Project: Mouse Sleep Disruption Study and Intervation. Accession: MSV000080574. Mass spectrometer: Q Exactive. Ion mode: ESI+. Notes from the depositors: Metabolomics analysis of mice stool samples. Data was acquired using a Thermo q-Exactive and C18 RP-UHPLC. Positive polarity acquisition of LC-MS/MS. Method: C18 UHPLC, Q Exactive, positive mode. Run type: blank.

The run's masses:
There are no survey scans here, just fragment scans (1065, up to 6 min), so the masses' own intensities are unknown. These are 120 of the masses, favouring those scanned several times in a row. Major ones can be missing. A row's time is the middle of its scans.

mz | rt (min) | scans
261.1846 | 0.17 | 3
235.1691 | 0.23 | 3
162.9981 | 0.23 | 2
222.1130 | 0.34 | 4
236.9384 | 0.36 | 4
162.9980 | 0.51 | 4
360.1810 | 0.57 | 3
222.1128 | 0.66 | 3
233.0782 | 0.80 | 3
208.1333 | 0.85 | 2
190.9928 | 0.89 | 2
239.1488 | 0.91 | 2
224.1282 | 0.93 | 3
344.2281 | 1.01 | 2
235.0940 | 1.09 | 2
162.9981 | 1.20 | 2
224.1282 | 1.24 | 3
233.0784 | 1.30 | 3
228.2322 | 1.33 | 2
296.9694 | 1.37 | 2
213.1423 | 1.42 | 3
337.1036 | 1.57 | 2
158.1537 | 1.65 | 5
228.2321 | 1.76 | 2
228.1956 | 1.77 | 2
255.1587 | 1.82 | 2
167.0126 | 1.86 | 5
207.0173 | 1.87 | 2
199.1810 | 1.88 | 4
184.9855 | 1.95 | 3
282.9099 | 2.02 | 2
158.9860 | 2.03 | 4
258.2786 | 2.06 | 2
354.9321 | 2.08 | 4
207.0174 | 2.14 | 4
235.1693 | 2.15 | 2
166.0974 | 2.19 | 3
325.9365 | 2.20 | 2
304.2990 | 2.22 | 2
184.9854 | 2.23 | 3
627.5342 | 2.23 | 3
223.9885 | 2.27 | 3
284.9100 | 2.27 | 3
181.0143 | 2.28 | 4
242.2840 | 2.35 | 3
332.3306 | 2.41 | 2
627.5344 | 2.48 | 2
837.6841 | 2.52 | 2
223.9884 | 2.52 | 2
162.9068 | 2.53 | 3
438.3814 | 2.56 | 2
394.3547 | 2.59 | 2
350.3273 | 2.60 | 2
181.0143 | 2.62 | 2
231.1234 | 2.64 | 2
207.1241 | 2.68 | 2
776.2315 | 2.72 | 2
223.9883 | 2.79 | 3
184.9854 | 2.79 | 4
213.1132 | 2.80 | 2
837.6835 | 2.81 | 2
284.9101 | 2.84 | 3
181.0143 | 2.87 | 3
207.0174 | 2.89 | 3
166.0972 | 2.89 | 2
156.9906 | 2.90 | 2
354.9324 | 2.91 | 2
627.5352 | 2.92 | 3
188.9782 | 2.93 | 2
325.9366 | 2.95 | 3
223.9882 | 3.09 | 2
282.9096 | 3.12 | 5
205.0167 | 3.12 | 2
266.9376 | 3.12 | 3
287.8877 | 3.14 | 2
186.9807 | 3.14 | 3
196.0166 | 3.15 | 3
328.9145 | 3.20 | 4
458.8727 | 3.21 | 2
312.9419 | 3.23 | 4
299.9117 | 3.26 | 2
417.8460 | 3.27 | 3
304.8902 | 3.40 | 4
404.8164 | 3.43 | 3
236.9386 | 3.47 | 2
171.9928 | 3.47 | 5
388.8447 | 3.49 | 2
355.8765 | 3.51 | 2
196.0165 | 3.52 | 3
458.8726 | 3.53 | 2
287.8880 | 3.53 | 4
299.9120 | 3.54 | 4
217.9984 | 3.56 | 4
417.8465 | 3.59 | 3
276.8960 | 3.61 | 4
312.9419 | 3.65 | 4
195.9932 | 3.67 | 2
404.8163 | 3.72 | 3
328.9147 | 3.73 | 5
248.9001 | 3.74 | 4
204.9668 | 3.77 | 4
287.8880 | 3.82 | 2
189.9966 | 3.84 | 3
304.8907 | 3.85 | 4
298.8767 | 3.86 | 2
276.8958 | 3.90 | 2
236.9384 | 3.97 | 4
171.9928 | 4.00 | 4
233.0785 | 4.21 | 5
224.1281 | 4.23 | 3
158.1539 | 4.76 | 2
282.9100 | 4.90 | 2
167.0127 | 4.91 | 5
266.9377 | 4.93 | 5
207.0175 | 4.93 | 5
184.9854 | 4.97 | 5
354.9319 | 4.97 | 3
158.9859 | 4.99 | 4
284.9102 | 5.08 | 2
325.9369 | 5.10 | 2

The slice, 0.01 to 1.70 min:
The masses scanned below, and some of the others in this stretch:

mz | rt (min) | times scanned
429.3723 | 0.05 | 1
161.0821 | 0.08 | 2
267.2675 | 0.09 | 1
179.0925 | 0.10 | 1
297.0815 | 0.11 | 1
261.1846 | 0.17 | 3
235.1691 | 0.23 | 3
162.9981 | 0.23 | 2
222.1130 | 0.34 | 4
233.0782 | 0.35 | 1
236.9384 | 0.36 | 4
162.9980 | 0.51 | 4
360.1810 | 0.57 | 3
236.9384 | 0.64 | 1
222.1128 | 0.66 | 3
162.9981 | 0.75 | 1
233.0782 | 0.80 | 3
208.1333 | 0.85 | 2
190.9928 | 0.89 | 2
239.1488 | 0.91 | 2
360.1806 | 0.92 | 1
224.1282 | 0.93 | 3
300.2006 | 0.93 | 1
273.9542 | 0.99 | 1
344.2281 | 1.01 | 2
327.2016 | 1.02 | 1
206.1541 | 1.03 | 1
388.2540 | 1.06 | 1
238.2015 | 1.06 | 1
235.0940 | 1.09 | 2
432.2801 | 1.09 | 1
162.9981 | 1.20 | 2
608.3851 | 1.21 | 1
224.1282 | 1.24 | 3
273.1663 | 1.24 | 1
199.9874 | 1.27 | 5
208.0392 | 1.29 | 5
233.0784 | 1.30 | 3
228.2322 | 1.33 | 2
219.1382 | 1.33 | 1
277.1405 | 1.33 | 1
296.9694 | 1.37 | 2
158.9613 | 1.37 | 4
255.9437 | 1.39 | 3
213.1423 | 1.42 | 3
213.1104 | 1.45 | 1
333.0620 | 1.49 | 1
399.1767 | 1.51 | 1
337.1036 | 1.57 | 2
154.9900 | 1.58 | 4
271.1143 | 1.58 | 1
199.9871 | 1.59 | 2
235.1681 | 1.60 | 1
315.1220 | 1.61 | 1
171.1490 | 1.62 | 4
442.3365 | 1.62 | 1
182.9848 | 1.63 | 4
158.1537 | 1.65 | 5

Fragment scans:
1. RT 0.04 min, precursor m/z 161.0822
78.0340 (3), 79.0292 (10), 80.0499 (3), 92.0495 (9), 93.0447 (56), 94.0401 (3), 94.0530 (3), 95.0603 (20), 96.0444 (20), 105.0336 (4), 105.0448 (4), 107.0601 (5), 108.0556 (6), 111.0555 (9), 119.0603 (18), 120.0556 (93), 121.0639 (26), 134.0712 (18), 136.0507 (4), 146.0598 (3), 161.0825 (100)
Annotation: Ion formula C8H9N4+; adduct and structure open. Estimated probability 0.97.
Annotated peaks:
79.0292: C4H3N2+ (C4H6N2 lost)
92.0495: C6H6N+ (C2H3N3 lost)
93.0447: C5H5N2+ (C3H4N2 lost)
95.0603: C5H7N2+ (C3H2N2 lost)
107.0601: C6H7N2+ (C2H2N2 lost)
108.0556: C5H6N3+ (C3H3N lost)
119.0603: C7H7N2+ (CH2N2 lost)
120.0556: C6H6N3+ (C2H3N lost)
121.0639: C6H7N3+•
134.0712: C7H8N3+ (HCN lost)
161.0825: C8H9N4+ (precursor)

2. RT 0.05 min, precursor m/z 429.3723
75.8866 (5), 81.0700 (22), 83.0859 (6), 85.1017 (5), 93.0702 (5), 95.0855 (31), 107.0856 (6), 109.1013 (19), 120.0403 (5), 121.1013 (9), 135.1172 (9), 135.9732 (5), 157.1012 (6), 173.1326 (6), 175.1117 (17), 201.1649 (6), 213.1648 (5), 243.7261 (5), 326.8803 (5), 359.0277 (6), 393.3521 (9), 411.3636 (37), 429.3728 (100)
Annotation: Ion formula C29H49O2+; adduct and structure open. Estimated probability 0.99.
Annotated peaks:
81.0700: C6H9+
83.0859: C6H11+
85.1017: C6H13+
93.0702: C7H9+
95.0855: C7H11+
107.0856: C8H11+
109.1013: C8H13+
121.1013: C9H13+
135.1172: C10H15+
157.1012: C12H13+
173.1326: C13H17+
175.1117: C12H15O+
201.1649: C15H21+
213.1648: C16H21+
393.3521: C29H45+ (2 H2O lost)
411.3636: C29H47O+ (H2O lost)
429.3728: C29H49O2+ (precursor)

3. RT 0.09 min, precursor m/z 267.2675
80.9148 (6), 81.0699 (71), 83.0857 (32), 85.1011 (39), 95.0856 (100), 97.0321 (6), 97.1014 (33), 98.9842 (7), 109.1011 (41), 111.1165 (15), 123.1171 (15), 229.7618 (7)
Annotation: Ion formula C18H35O+; adduct and structure open. Estimated probability 1.00. Likely class: Fatty Acyls.
Structure candidates for C18H36O2 [M+H-H2O]+, most likely first:
10% stearic acid, CCCCCCCCCCCCCCCCCC(=O)O
90% none of these
Annotated peaks:
81.0699: C6H9+ (C12H26O lost)
83.0857: C6H11+ (C12H24O lost)
85.1011: C6H13+ (C12H22O lost)
95.0856: C7H11+ (C11H24O lost)
97.1014: C7H13+ (C11H22O lost)
109.1011: C8H13+ (C10H22O lost)
111.1165: C8H15+ (C10H20O lost)
123.1171: C9H15+ (C9H20O lost)

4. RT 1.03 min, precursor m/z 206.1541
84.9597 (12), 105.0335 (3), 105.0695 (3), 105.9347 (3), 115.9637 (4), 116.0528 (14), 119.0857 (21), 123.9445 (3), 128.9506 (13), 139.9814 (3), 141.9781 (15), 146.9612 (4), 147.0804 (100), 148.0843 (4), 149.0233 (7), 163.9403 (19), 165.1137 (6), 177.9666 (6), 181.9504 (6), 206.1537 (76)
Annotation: Ion formula C13H20NO+; adduct and structure open. Estimated probability 0.99.
Annotated peaks:
119.0857: C9H11+ (C4H9NO lost)
147.0804: C10H11O+ (C3H9N lost)
206.1537: C13H20NO+ (precursor)

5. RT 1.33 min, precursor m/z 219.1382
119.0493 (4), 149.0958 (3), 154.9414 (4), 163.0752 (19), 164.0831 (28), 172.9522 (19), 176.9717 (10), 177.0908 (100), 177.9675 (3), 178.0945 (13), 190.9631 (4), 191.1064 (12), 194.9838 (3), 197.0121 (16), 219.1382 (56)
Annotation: Ion formula C14H19O2+; adduct and structure open. Estimated probability 0.99.
Structure candidates for C14H18O2 [M+H]+, most likely first:
23% 2,2,7,7-tetramethyl-3,6-dihydrofuro[3,2-g][1]benzofuran, CC1(C)Cc2ccc3c(c2O1)OC(C)(C)C3
17% 2,2-dimethyl-7-(2-methylprop-2-enoxy)-3H-1-benzofuran, C=C(C)COc1cccc2c1OC(C)(C)C2
60% none of these
Annotated peaks:
119.0493: C8H7O+ (C6H12O lost)
163.0752: C10H11O2+ (C4H8 lost)
164.0831: C10H12O2+•
177.0908: C11H13O2+ (C3H6 lost)
191.1064: C12H15O2+ (C2H4 lost)
219.1382: C14H19O2+ (precursor)

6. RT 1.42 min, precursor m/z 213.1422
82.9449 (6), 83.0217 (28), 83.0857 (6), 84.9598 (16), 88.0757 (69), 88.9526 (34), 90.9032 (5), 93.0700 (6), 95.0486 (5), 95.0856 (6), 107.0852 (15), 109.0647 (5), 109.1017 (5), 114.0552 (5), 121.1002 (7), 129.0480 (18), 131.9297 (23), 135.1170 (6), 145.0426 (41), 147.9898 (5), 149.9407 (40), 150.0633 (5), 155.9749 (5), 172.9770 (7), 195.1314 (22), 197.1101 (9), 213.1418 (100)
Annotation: Neutral losses: H2O to 195.1314. No formula scored well. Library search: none.

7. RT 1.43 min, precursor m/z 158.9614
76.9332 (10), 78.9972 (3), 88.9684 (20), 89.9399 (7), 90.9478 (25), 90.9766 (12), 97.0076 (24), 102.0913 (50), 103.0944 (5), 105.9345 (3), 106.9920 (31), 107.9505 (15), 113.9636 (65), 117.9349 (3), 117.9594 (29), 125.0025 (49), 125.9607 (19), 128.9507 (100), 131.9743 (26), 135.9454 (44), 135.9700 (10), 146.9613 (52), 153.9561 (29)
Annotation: Reads as salt cluster ion. Estimated probability 0.80.

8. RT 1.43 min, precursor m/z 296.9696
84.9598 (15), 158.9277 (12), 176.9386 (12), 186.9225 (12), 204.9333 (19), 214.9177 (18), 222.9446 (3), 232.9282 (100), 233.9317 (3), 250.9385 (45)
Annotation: Reads as inorganic or metal-containing ion. Estimated probability 0.80.

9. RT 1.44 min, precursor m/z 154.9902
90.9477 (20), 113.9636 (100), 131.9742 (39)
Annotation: Reads as inorganic or metal-containing ion. Estimated probability 0.80.

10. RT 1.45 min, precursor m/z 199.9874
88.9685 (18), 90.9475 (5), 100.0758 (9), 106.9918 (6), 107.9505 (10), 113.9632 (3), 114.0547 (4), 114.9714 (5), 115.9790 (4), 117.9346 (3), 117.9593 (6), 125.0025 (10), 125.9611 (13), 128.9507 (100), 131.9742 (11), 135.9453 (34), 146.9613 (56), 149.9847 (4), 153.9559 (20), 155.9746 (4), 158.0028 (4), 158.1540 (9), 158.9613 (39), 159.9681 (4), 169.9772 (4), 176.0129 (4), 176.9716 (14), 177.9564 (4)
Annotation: Reads as inorganic or metal-containing ion. Estimated probability 0.80.

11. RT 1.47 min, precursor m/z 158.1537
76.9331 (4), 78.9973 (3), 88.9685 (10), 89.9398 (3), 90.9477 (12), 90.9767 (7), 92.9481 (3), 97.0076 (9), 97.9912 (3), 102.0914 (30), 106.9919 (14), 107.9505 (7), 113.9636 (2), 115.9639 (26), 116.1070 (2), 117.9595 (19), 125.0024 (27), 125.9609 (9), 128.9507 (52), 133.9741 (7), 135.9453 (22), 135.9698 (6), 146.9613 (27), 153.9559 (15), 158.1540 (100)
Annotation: Best ion formula, uncertain: C9H20NO+. Some main peaks are unassigned, so the spectrum may be mixed.

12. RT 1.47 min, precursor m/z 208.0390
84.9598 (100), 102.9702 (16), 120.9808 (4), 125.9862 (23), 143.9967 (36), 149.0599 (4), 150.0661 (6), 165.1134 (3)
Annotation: Likely calcium adduct ion: CaC7H10N3O2+. Estimated probability 0.80.

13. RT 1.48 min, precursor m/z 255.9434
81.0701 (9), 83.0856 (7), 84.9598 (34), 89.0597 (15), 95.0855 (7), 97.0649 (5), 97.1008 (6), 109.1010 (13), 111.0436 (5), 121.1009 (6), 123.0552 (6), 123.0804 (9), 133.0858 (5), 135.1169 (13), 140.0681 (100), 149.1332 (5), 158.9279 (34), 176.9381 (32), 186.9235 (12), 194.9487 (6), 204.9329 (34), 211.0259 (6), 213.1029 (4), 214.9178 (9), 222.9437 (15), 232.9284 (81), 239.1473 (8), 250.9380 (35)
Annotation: Reads as inorganic or metal-containing ion. Estimated probability 0.80.

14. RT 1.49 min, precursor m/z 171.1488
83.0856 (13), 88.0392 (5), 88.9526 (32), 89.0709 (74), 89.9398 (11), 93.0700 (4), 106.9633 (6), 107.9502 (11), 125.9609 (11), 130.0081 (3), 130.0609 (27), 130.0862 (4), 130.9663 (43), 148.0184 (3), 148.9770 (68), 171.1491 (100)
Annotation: Likely formula C9H18N2O ([M+H]+, ion C9H19N2O+). Some main peaks are unassigned, so the spectrum may be mixed.

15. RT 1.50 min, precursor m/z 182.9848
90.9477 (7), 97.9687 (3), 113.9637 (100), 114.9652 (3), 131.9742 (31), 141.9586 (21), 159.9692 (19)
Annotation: Reads as inorganic or metal-containing ion. Estimated probability 0.80.

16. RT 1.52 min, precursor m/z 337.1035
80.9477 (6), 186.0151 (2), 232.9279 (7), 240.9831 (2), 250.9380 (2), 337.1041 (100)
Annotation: Ion formula C18H18NaO5+; adduct and structure open. This ion alone may not settle the call.

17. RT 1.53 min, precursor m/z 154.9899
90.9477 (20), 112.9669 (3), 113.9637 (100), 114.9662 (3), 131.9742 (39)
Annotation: Likely iron adduct ion: FeC4H7N2O+. Estimated probability 0.92.

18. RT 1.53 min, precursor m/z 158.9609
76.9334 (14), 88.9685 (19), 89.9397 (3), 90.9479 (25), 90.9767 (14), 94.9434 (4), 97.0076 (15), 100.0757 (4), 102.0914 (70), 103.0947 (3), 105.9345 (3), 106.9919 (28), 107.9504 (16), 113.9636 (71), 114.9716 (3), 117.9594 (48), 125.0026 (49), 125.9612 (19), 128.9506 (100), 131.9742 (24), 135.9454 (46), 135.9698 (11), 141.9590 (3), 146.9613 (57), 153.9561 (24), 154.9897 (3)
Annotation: Reads as inorganic or metal-containing ion. Estimated probability 0.80.

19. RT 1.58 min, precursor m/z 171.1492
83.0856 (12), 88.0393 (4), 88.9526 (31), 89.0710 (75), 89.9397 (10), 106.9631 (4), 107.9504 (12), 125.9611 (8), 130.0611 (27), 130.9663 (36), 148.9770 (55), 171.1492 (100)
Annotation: Likely formula C9H18N2O ([M+H]+, ion C9H19N2O+).

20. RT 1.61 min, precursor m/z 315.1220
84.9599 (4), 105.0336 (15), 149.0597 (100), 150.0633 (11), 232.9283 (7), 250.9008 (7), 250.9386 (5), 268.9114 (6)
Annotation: Likely Diethylene glycol dibenzoate, O=C(OCCOCCOC(=O)c1ccccc1)c1ccccc1 (C18H18O5, [M+H]+). This scan alone may not settle the call. Estimated probability 0.81.
Structure candidates for C18H18O5 [M+H]+, most likely first:
81% Diethylene glycol dibenzoate, O=C(OCCOCCOC(=O)c1ccccc1)c1ccccc1
19% none of these
Annotated peaks:
105.0336: C7H5O+ benzoyl
149.0597: C9H9O2+ (C9H10O3 lost)

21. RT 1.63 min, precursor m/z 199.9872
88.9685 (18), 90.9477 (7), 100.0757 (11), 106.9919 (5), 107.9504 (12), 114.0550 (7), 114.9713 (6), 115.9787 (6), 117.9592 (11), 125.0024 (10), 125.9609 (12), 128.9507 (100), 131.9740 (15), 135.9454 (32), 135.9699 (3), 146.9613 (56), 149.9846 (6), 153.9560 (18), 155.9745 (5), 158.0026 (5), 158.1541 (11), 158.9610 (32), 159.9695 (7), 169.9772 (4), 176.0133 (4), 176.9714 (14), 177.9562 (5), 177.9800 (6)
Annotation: Reads as inorganic or metal-containing ion. Estimated probability 0.80.

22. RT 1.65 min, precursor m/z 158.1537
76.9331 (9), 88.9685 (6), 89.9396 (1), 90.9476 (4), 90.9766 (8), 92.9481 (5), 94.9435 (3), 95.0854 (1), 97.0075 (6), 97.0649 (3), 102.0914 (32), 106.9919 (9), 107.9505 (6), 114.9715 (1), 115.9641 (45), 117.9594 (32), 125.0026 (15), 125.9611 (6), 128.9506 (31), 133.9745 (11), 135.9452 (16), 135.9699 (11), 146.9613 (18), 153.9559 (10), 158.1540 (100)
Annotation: Ion formula C9H20NO+; adduct and structure open. This scan alone may not settle the call. Some main peaks are unassigned, so the spectrum may be mixed.

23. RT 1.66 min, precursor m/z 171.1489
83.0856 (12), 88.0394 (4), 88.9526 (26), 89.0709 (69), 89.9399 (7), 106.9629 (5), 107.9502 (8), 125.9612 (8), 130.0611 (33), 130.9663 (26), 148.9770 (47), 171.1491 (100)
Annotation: Likely formula C9H18N2O ([M+H]+, ion C9H19N2O+).

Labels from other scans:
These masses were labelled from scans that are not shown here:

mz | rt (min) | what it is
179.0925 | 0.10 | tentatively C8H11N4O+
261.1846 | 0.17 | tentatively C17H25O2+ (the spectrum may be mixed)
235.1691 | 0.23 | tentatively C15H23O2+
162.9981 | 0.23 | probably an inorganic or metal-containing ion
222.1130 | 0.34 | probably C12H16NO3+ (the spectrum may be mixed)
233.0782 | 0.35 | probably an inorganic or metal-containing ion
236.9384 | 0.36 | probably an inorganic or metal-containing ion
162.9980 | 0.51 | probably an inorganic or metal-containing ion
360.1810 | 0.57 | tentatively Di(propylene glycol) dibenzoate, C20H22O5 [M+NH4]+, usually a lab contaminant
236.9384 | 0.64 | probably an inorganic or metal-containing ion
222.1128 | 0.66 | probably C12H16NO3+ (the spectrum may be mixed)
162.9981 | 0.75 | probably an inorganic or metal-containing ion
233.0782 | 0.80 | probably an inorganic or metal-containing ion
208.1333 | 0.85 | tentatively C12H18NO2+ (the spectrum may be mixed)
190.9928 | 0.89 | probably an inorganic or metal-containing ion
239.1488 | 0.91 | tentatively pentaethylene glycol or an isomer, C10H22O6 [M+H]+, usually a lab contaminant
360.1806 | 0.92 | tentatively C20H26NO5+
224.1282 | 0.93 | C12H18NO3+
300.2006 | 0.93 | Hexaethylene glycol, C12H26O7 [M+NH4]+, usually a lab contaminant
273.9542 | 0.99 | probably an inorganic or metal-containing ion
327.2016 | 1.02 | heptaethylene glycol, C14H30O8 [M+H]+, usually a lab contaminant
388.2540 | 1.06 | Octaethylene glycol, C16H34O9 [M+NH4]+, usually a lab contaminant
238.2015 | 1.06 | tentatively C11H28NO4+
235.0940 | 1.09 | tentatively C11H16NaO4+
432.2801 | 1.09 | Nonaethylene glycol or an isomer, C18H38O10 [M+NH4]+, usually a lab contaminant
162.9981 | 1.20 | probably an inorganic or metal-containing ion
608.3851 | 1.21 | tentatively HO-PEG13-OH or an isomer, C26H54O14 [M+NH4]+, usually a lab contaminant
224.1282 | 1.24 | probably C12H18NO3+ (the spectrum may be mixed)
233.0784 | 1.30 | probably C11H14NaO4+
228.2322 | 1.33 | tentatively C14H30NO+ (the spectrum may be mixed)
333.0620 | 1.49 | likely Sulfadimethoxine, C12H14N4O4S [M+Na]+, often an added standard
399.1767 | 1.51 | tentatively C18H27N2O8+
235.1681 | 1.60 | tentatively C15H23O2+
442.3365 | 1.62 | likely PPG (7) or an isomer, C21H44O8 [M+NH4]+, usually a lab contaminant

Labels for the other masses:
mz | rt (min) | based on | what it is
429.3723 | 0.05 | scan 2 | C29H49O2+
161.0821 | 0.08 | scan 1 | C8H9N4+
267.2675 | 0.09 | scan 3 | C18H35O+
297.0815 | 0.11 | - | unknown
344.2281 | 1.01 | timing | probably [M+NH4]+ of the molecule that gives 327.2016 (heptaethylene glycol), usually a lab contaminant
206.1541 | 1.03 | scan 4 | C13H20NO+
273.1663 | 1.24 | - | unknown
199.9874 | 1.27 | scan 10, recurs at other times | probably an inorganic or metal-containing ion (perhaps background, or a peak's tail)
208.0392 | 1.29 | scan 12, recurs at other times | probably a calcium adduct ion (perhaps background, or a peak's tail)
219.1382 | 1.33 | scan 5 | C14H19O2+
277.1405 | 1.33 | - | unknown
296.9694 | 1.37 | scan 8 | probably an inorganic or metal-containing ion
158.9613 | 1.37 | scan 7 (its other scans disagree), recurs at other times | probably a salt cluster ion (perhaps background, or a peak's tail)
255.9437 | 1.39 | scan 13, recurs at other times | probably an inorganic or metal-containing ion (perhaps background, or a peak's tail)
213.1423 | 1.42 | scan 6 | unknown
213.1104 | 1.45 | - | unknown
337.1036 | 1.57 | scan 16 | probably C18H18NaO5+
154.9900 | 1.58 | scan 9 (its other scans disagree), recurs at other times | probably an inorganic or metal-containing ion (perhaps background, or a peak's tail)
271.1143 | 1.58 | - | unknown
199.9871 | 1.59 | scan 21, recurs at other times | probably an inorganic or metal-containing ion (perhaps background, or a peak's tail)
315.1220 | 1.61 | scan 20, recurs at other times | likely Diethylene glycol dibenzoate, C18H18O5 [M+H]+, usually a lab contaminant (perhaps background, or a peak's tail)
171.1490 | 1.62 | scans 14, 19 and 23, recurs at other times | probably C9H18N2O [M+H]+ (the spectrum may be mixed) (perhaps background, or a peak's tail)
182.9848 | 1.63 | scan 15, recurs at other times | probably an inorganic or metal-containing ion (perhaps background, or a peak's tail)
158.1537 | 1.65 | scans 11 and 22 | tentatively C9H20NO+ (the spectrum may be mixed)

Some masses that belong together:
- At 1.02 min, 2 masses probably come from one molecule, heptaethylene glycol (C14H30O8), usually a lab contaminant: 327.2016 [M+H]+ and 344.2281 [M+NH4]+.